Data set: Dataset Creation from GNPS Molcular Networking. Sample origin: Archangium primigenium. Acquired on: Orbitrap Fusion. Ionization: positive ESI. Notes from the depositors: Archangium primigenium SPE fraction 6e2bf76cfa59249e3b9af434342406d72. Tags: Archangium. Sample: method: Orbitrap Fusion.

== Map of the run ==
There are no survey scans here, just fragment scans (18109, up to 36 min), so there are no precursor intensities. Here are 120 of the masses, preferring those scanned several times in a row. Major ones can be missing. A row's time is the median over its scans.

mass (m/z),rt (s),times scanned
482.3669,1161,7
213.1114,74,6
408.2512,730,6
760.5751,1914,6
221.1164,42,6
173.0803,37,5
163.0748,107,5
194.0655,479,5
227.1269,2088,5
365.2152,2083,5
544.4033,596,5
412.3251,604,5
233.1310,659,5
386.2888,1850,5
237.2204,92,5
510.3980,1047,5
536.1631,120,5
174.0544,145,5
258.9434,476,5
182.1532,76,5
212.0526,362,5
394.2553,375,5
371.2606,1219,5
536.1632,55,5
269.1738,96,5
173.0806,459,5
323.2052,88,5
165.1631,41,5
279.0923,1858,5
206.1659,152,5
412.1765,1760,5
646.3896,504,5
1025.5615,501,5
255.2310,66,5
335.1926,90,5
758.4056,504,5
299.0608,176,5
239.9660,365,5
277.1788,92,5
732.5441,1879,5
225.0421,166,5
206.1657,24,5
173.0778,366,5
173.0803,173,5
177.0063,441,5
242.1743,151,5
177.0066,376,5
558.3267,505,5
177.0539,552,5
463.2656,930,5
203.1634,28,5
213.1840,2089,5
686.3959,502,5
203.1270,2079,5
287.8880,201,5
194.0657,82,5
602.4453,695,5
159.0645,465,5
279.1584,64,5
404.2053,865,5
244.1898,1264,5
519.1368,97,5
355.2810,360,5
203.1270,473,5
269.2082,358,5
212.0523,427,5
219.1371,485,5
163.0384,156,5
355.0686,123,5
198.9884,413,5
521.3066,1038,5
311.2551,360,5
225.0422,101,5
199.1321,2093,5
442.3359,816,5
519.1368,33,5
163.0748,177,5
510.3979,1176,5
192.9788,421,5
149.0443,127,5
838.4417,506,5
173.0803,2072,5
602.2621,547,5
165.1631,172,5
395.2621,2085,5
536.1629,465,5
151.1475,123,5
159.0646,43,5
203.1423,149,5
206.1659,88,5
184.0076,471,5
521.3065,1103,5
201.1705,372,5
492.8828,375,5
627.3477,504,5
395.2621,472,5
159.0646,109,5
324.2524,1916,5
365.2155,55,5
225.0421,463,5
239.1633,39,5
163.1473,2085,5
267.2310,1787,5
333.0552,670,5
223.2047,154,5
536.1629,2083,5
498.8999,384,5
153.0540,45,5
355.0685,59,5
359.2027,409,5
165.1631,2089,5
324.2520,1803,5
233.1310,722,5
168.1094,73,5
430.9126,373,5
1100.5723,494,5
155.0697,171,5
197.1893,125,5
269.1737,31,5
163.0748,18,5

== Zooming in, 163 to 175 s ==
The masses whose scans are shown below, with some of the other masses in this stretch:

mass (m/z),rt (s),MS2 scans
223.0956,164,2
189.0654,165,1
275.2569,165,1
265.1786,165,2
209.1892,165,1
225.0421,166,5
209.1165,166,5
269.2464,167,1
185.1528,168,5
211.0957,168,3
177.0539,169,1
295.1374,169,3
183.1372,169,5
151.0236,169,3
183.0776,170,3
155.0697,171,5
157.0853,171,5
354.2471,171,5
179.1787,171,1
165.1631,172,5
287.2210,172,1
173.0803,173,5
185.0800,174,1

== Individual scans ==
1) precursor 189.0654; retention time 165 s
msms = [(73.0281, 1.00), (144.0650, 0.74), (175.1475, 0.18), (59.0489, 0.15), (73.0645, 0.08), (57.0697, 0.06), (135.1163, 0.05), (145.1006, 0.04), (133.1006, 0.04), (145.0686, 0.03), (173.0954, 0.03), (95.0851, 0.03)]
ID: Low-mass fragments fit 73.0645 C4H9O+, 73.0281 C3H5O2+, 59.0489 C3H7O+, 57.0697 C4H9+.

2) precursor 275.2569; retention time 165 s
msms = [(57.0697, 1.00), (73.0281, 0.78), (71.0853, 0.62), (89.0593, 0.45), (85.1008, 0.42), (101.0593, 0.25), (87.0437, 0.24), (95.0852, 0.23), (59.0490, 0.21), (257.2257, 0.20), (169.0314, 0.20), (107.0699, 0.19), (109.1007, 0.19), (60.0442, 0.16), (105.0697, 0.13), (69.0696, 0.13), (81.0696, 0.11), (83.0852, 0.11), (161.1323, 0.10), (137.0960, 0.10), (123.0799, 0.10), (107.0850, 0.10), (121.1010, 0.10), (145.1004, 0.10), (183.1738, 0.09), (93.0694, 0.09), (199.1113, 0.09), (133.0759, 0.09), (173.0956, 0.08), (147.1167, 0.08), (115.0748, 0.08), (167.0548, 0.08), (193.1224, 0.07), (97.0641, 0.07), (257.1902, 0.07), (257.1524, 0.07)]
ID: Tentative composition C16H35O3+. The call may need more than this one scan.
Annotated peaks: 57.0697 C4H9+; 59.0490 C3H7O+; 69.0696 C5H9+; 71.0853 C5H11+; 73.0281 C3H5O2+; 81.0696 C6H9+; 83.0852 C6H11+; 85.1008 C6H13+; 87.0437 C4H7O2+; 93.0694 C7H9+; 95.0852 C7H11+; 97.0641 C6H9O+; 101.0593 C5H9O2+; 107.0699 C4H11O3+; 107.0850 C8H11+; 109.1007 C8H13+; 115.0748 C6H11O2+; 121.1010 C9H13+
Chance of each structure for C16H34O3 [M+H]+: 2-(2-dodecoxyethoxy)ethanol, CCCCCCCCCCCCOCCOCCO, p=0.38; something else, p=0.62

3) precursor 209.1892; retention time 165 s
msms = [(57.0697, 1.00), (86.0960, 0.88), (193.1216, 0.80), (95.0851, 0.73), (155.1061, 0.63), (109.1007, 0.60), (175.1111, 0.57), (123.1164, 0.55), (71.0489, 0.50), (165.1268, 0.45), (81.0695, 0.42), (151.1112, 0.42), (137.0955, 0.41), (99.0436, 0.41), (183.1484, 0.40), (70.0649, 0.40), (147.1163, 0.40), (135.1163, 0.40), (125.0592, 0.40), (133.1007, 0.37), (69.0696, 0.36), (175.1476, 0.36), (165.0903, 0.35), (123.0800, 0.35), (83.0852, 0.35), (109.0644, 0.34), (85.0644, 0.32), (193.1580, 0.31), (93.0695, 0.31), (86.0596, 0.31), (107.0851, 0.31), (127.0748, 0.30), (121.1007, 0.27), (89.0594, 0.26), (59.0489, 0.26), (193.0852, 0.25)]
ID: Low-mass fragments fit 165.1268 C11H17O+, 151.1112 C10H15O+, 137.0955 C9H13O+, 135.1163 C10H15+, 123.1164 C9H15+, 123.0800 C8H11O+, 121.1007 C9H13+, 109.1007 C8H13+, 109.0644 C7H9O+, 107.0851 C8H11+, 95.0851 C7H11+, 93.0695 C7H9+, 85.0644 C5H9O+, 83.0852 C6H11+, 81.0695 C6H9+, 71.0489 C4H7O+, 69.0696 C5H9+, 59.0489 C3H7O+, 57.0697 C4H9+.

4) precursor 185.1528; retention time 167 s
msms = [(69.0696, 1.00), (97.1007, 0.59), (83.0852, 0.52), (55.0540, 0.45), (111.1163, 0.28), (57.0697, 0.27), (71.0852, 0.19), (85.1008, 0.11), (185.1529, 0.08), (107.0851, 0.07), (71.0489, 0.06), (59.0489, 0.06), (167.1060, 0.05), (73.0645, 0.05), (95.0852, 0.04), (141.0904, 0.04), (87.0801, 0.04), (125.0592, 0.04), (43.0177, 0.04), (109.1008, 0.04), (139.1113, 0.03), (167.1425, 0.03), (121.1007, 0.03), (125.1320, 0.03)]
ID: C11H21O2+; most likely C11H20O2 as [M+H]+. No structure assigned.
Annotated peaks: 55.0540 C4H7+; 57.0697 C4H9+; 59.0489 C3H7O+; 69.0696 C5H9+; 71.0489 C4H7O+; 71.0852 C5H11+; 73.0645 C4H9O+; 83.0852 C6H11+; 85.1008 C6H13+; 95.0852 C7H11+ (C4H10O2 lost); 97.1007 C7H13+ (C4H8O2 lost); 107.0851 C8H11+; 111.1163 C8H15+ (C3H6O2 lost); 141.0904 C8H13O2+ (C3H8 lost); 185.1529 C11H21O2+ precursor

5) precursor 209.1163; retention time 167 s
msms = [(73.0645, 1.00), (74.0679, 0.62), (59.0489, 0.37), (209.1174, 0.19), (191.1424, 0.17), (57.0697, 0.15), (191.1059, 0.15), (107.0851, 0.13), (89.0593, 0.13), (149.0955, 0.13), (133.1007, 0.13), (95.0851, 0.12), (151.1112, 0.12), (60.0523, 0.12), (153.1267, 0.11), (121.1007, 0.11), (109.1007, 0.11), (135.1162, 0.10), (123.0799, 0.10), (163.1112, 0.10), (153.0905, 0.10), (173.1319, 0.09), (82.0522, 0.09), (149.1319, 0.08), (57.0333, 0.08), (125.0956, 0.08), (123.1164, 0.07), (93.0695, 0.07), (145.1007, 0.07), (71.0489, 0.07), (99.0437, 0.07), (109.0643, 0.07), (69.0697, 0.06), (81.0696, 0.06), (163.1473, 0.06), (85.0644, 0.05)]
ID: C12H17O3+; most likely C12H16O3 as [M+H]+. No structure assigned.
Annotated peaks: 57.0333 C3H5O+; 57.0697 C4H9+; 59.0489 C3H7O+; 69.0697 C5H9+; 71.0489 C4H7O+; 73.0645 C4H9O+; 81.0696 C6H9+; 85.0644 C5H9O+; 93.0695 C7H9+; 95.0851 C7H11+; 99.0437 C5H7O2+; 107.0851 C8H11+; 109.0643 C7H9O+; 109.1007 C8H13+; 121.1007 C9H13+ (C3H4O3 lost); 123.0799 C8H11O+ (C4H6O2 lost); 123.1164 C9H15+ (C3H2O3 lost); 125.0956 C8H13O+ (C4H4O2 lost); 135.1162 C10H15+ (C2H2O3 lost); 145.1007 C11H13+ (CH2O2 + H2O lost); 149.0955 C10H13O+ (C2H4O2 lost); 151.1112 C10H15O+ (C2H2O2 lost); 153.0905 C9H13O2+ (C3H4O lost); 153.1267 C10H17O+ (C2O2 lost); 163.1112 C11H15O+ (CH2O2 lost); 191.1059 C12H15O2+ (H2O lost); 209.1174 C12H17O3+ precursor

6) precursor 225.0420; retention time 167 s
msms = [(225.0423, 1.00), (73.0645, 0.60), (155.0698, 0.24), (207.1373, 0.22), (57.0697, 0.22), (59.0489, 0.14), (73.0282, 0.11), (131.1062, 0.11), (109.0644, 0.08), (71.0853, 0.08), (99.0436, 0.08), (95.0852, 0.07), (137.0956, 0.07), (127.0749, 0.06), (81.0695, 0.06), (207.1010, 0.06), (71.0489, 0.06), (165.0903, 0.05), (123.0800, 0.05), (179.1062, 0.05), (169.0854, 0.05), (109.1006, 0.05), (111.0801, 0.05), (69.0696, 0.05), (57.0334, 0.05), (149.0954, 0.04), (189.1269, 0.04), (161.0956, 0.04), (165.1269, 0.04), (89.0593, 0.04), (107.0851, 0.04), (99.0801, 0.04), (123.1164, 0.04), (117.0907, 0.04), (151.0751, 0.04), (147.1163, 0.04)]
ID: Low-mass fragments fit 127.0749 C7H11O2+, 117.0907 C6H13O2+, 109.0644 C7H9O+, 99.0801 C6H11O+, 99.0436 C5H7O2+, 89.0593 C4H9O2+, 81.0695 C6H9+, 73.0645 C4H9O+, 73.0282 C3H5O2+, 71.0853 C5H11+, 71.0489 C4H7O+, 69.0696 C5H9+, 59.0489 C3H7O+, 57.0697 C4H9+, 57.0334 C3H5O+.

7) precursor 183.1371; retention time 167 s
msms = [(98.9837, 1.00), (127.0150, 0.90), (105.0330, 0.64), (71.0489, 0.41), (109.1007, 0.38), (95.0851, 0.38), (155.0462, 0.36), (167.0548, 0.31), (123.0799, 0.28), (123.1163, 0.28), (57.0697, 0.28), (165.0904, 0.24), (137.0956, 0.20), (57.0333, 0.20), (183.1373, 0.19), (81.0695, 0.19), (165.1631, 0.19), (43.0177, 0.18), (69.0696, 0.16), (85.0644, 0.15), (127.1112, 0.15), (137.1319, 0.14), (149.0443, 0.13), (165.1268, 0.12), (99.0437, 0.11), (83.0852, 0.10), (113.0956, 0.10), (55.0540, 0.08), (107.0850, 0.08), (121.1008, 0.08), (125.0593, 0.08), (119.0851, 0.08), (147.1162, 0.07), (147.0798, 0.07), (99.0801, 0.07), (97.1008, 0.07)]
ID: C11H19O2+; most likely C11H18O2 as [M+H]+. No structure assigned.

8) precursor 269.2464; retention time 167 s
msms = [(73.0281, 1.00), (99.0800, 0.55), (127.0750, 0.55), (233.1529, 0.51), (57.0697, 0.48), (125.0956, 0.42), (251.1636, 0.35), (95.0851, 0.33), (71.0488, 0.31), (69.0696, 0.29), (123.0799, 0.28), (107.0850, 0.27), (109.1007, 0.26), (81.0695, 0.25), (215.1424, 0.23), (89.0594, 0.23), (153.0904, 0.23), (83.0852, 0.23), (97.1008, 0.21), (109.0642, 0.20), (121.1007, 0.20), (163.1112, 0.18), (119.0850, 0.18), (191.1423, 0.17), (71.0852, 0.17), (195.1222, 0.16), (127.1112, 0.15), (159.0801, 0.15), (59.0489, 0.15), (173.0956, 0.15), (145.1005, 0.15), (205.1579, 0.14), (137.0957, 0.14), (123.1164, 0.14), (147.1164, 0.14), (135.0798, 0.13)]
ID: C17H33O2+; most likely C17H32O2 as [M+H]+. No structure assigned.
Annotated peaks: 57.0697 C4H9+; 59.0489 C3H7O+; 69.0696 C5H9+; 71.0488 C4H7O+; 71.0852 C5H11+; 73.0281 C3H5O2+; 81.0695 C6H9+; 83.0852 C6H11+; 95.0851 C7H11+; 97.1008 C7H13+; 99.0800 C6H11O+; 107.0850 C8H11+; 109.0642 C7H9O+; 109.1007 C8H13+; 119.0850 C9H11+; 121.1007 C9H13+; 123.0799 C8H11O+; 123.1164 C9H15+; 125.0956 C8H13O+; 127.0750 C7H11O2+; 127.1112 C8H15O+; 137.0957 C9H13O+; 147.1164 C11H15+

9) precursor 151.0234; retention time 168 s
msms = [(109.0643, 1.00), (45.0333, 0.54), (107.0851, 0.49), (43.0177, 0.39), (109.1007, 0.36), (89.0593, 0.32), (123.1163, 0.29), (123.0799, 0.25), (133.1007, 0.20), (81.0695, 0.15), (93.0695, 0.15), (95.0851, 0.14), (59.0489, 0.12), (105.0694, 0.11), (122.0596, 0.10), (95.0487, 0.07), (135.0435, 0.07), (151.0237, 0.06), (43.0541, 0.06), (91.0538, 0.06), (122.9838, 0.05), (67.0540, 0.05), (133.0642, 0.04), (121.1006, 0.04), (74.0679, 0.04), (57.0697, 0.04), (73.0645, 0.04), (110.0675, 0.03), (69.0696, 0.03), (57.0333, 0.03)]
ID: Low-mass fragments fit 45.0333 C2H5O+, 43.0177 C2H3O+.

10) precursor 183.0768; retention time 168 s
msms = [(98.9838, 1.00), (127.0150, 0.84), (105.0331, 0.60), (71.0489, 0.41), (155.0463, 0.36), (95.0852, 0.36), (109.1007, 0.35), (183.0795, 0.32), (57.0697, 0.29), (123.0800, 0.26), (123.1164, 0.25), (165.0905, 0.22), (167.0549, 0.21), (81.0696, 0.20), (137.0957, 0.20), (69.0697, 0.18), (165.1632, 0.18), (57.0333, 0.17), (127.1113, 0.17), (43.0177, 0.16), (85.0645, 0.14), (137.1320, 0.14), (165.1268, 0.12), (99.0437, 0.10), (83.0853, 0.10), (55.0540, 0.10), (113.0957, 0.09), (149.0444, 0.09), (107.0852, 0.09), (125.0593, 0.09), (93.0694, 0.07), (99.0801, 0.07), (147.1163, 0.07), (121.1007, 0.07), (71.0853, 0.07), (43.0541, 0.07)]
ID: Tentative composition C6H16O4P+.
Annotated peaks: 43.0177 C2H3O+; 43.0541 C3H7+; 55.0540 C4H7+; 57.0333 C3H5O+; 57.0697 C4H9+; 69.0697 C5H9+; 71.0489 C4H7O+; 71.0853 C5H11+; 81.0696 C6H9+; 83.0853 C6H11+; 85.0645 C5H9O+; 98.9838 H4O4P+ (C6H12 lost); 99.0801 C6H11O+; 127.0150 C2H8O4P+ (C4H8 lost); 155.0463 C4H12O4P+ (C2H4 lost); 183.0795 C6H16O4P+ precursor

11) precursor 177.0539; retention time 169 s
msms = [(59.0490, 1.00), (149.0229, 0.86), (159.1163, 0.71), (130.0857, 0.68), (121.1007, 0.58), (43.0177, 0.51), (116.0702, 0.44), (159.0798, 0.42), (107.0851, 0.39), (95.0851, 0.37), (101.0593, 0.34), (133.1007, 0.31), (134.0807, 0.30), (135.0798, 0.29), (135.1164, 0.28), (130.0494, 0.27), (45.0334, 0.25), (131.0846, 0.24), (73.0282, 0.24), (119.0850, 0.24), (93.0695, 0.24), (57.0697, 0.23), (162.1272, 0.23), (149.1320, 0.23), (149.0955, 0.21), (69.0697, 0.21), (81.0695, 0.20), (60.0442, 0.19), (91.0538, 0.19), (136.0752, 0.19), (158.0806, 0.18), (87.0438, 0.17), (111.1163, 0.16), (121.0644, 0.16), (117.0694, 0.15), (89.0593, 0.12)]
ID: The ion is C10H9O3+.

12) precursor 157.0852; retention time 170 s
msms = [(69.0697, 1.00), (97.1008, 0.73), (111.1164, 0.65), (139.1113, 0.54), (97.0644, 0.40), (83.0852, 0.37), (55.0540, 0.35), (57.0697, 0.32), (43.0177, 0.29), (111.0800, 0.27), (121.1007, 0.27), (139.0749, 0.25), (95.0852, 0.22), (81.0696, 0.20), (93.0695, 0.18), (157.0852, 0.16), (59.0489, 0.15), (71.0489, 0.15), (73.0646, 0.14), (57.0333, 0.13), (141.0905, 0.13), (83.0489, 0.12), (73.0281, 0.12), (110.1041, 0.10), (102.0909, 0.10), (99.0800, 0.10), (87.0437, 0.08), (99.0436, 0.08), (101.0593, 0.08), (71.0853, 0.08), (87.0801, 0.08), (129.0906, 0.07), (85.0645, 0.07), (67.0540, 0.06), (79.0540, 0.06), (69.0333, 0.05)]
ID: C8H13O3+; most likely C8H12O3 as [M+H]+. No structure assigned.
Annotated peaks: 43.0177 C2H3O+; 55.0540 C4H7+; 57.0333 C3H5O+; 57.0697 C4H9+; 59.0489 C3H7O+ (C5H6O2 lost); 67.0540 C5H7+ (C3H6O3 lost); 69.0333 C4H5O+ (C4H8O2 lost); 69.0697 C5H9+ (C3H4O3 lost); 71.0489 C4H7O+ (C4H6O2 lost); 71.0853 C5H11+ (C3H2O3 lost); 73.0281 C3H5O2+ (C5H8O lost); 73.0646 C4H9O+ (C4H4O2 lost); 79.0540 C6H7+ (C2H6O3 lost); 81.0696 C6H9+ (C2H4O3 lost); 83.0489 C5H7O+ (C3H6O2 lost); 83.0852 C6H11+ (C2H2O3 lost); 85.0645 C5H9O+ (C3H4O2 lost); 87.0437 C4H7O2+ (C4H6O lost); 87.0801 C5H11O+ (C3H2O2 lost); 93.0695 C7H9+ (CH2O2 + H2O lost); 95.0852 C7H11+ (CH2O3 lost); 97.0644 C6H9O+ (C2H4O2 lost); 99.0436 C5H7O2+ (C3H6O lost); 99.0800 C6H11O+ (C2H2O2 lost); 101.0593 C5H9O2+ (C3H4O lost); 111.0800 C7H11O+ (CH2O2 lost); 129.0906 C7H13O2+ (CO lost); 139.0749 C8H11O2+ (H2O lost); 157.0852 C8H13O3+ precursor

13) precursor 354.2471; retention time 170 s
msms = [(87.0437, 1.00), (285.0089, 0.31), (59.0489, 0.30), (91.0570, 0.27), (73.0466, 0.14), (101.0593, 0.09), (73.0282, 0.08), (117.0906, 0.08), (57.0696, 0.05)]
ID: Tentative composition C16H36NO7+.
Annotated peaks: 57.0696 C4H9+; 59.0489 C3H7O+; 73.0282 C3H5O2+; 87.0437 C4H7O2+; 101.0593 C5H9O2+; 117.0906 C6H13O2+

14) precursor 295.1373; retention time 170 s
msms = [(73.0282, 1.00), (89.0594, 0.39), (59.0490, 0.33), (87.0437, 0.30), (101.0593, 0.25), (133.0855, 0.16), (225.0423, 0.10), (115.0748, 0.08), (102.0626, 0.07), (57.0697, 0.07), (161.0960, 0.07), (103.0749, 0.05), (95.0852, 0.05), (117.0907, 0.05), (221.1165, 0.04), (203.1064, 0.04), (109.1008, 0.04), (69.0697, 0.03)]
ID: C12H23O8+; most likely C12H22O8 as [M+H]+. No structure assigned.
Annotated peaks: 57.0697 C4H9+; 59.0490 C3H7O+; 73.0282 C3H5O2+; 87.0437 C4H7O2+; 89.0594 C4H9O2+; 95.0852 C7H11+; 101.0593 C5H9O2+; 103.0749 C5H11O2+; 109.1008 C8H13+; 115.0748 C6H11O2+; 117.0907 C6H13O2+; 161.0960 C11H13O+

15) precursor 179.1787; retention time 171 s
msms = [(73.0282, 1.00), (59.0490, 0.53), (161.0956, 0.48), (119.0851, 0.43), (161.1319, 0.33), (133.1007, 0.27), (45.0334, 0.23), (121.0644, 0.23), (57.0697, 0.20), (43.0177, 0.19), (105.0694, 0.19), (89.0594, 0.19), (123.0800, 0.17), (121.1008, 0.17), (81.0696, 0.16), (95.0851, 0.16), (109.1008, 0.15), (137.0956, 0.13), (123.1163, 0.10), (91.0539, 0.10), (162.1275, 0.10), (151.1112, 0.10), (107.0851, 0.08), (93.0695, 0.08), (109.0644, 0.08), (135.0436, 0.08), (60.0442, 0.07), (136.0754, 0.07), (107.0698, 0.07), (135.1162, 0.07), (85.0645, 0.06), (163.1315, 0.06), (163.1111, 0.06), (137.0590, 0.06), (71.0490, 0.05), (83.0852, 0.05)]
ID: Tentative composition C13H23+. The call may need more than this one scan.

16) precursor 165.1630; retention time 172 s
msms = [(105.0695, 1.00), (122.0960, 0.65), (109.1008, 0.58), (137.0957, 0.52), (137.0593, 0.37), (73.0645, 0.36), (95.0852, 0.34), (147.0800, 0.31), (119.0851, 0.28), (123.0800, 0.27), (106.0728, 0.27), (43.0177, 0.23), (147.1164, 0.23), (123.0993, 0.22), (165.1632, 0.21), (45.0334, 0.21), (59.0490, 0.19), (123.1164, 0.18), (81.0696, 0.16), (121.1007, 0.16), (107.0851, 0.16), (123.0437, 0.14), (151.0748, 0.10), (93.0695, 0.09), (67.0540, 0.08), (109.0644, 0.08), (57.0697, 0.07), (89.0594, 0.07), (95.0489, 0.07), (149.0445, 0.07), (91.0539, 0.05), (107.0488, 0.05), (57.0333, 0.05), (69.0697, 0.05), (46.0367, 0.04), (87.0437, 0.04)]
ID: Tentative composition C12H21+. Some main peaks are unassigned, so the spectrum may be mixed.

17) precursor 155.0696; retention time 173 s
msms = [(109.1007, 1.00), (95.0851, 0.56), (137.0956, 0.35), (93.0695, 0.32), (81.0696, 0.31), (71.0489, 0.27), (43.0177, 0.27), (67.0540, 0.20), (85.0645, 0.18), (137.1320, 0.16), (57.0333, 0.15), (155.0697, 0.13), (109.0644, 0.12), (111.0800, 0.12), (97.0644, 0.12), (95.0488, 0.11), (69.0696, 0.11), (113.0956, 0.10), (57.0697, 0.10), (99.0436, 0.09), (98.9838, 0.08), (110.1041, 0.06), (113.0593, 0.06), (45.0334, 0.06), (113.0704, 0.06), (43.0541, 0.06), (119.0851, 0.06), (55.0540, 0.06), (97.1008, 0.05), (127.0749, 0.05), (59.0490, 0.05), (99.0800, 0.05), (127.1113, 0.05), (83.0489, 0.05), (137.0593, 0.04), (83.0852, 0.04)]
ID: C8H11O3+; most likely C8H10O3 as [M+H]+. No structure assigned.
Annotated peaks: 43.0177 C2H3O+; 43.0541 C3H7+; 45.0334 C2H5O+; 55.0540 C4H7+; 57.0333 C3H5O+ (C5H6O2 lost); 57.0697 C4H9+ (C4H2O3 lost); 59.0490 C3H7O+ (C5H4O2 lost); 67.0540 C5H7+ (C3H4O3 lost); 69.0696 C5H9+ (C3H2O3 lost); 71.0489 C4H7O+ (C4H4O2 lost); 81.0696 C6H9+ (C2H2O3 lost); 83.0489 C5H7O+ (C3H4O2 lost); 83.0852 C6H11+ (C2O3 lost); 85.0645 C5H9O+ (C3H2O2 lost); 93.0695 C7H9+ (CH2O3 lost); 95.0488 C6H7O+ (C2H4O2 lost); 97.0644 C6H9O+ (C2H2O2 lost); 99.0436 C5H7O2+ (C3H4O lost); 99.0800 C6H11O+ (C2O2 lost); 109.0644 C7H9O+ (CH2O2 lost); 111.0800 C7H11O+ (CO2 lost); 113.0593 C6H9O2+ (C2H2O lost); 127.0749 C7H11O2+ (CO lost); 137.0593 C8H9O2+ (H2O lost); 155.0697 C8H11O3+ precursor

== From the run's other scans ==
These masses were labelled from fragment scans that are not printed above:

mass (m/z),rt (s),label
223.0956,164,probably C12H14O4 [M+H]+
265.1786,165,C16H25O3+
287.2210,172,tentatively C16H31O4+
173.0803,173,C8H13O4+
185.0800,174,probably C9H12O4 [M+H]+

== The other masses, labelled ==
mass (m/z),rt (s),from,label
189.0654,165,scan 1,unlabelled
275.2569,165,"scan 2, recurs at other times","tentatively C16H35O3+ (perhaps background, or a peak's tail)"
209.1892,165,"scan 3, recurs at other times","unlabelled (perhaps background, or a peak's tail)"
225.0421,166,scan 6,unlabelled
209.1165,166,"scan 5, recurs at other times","probably C12H16O3 [M+H]+ (perhaps background, or a peak's tail)"
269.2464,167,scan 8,probably C17H32O2 [M+H]+
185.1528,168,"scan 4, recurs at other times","probably C11H20O2 [M+H]+ (perhaps background, or a peak's tail)"
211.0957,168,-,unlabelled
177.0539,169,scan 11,probably C10H9O3+
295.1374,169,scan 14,probably C12H22O8 [M+H]+
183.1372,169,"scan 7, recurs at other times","probably C11H18O2 [M+H]+ (perhaps background, or a peak's tail)"
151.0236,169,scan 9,unlabelled
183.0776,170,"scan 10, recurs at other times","tentatively C6H16O4P+ (perhaps background, or a peak's tail)"
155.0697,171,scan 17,probably C8H10O3 [M+H]+
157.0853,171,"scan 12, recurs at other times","probably C8H12O3 [M+H]+ (perhaps background, or a peak's tail)"
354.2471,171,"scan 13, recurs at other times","tentatively C16H36NO7+ (perhaps background, or a peak's tail)"
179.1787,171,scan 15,tentatively C13H23+
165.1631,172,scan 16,tentatively C12H21+ (the spectrum may be mixed)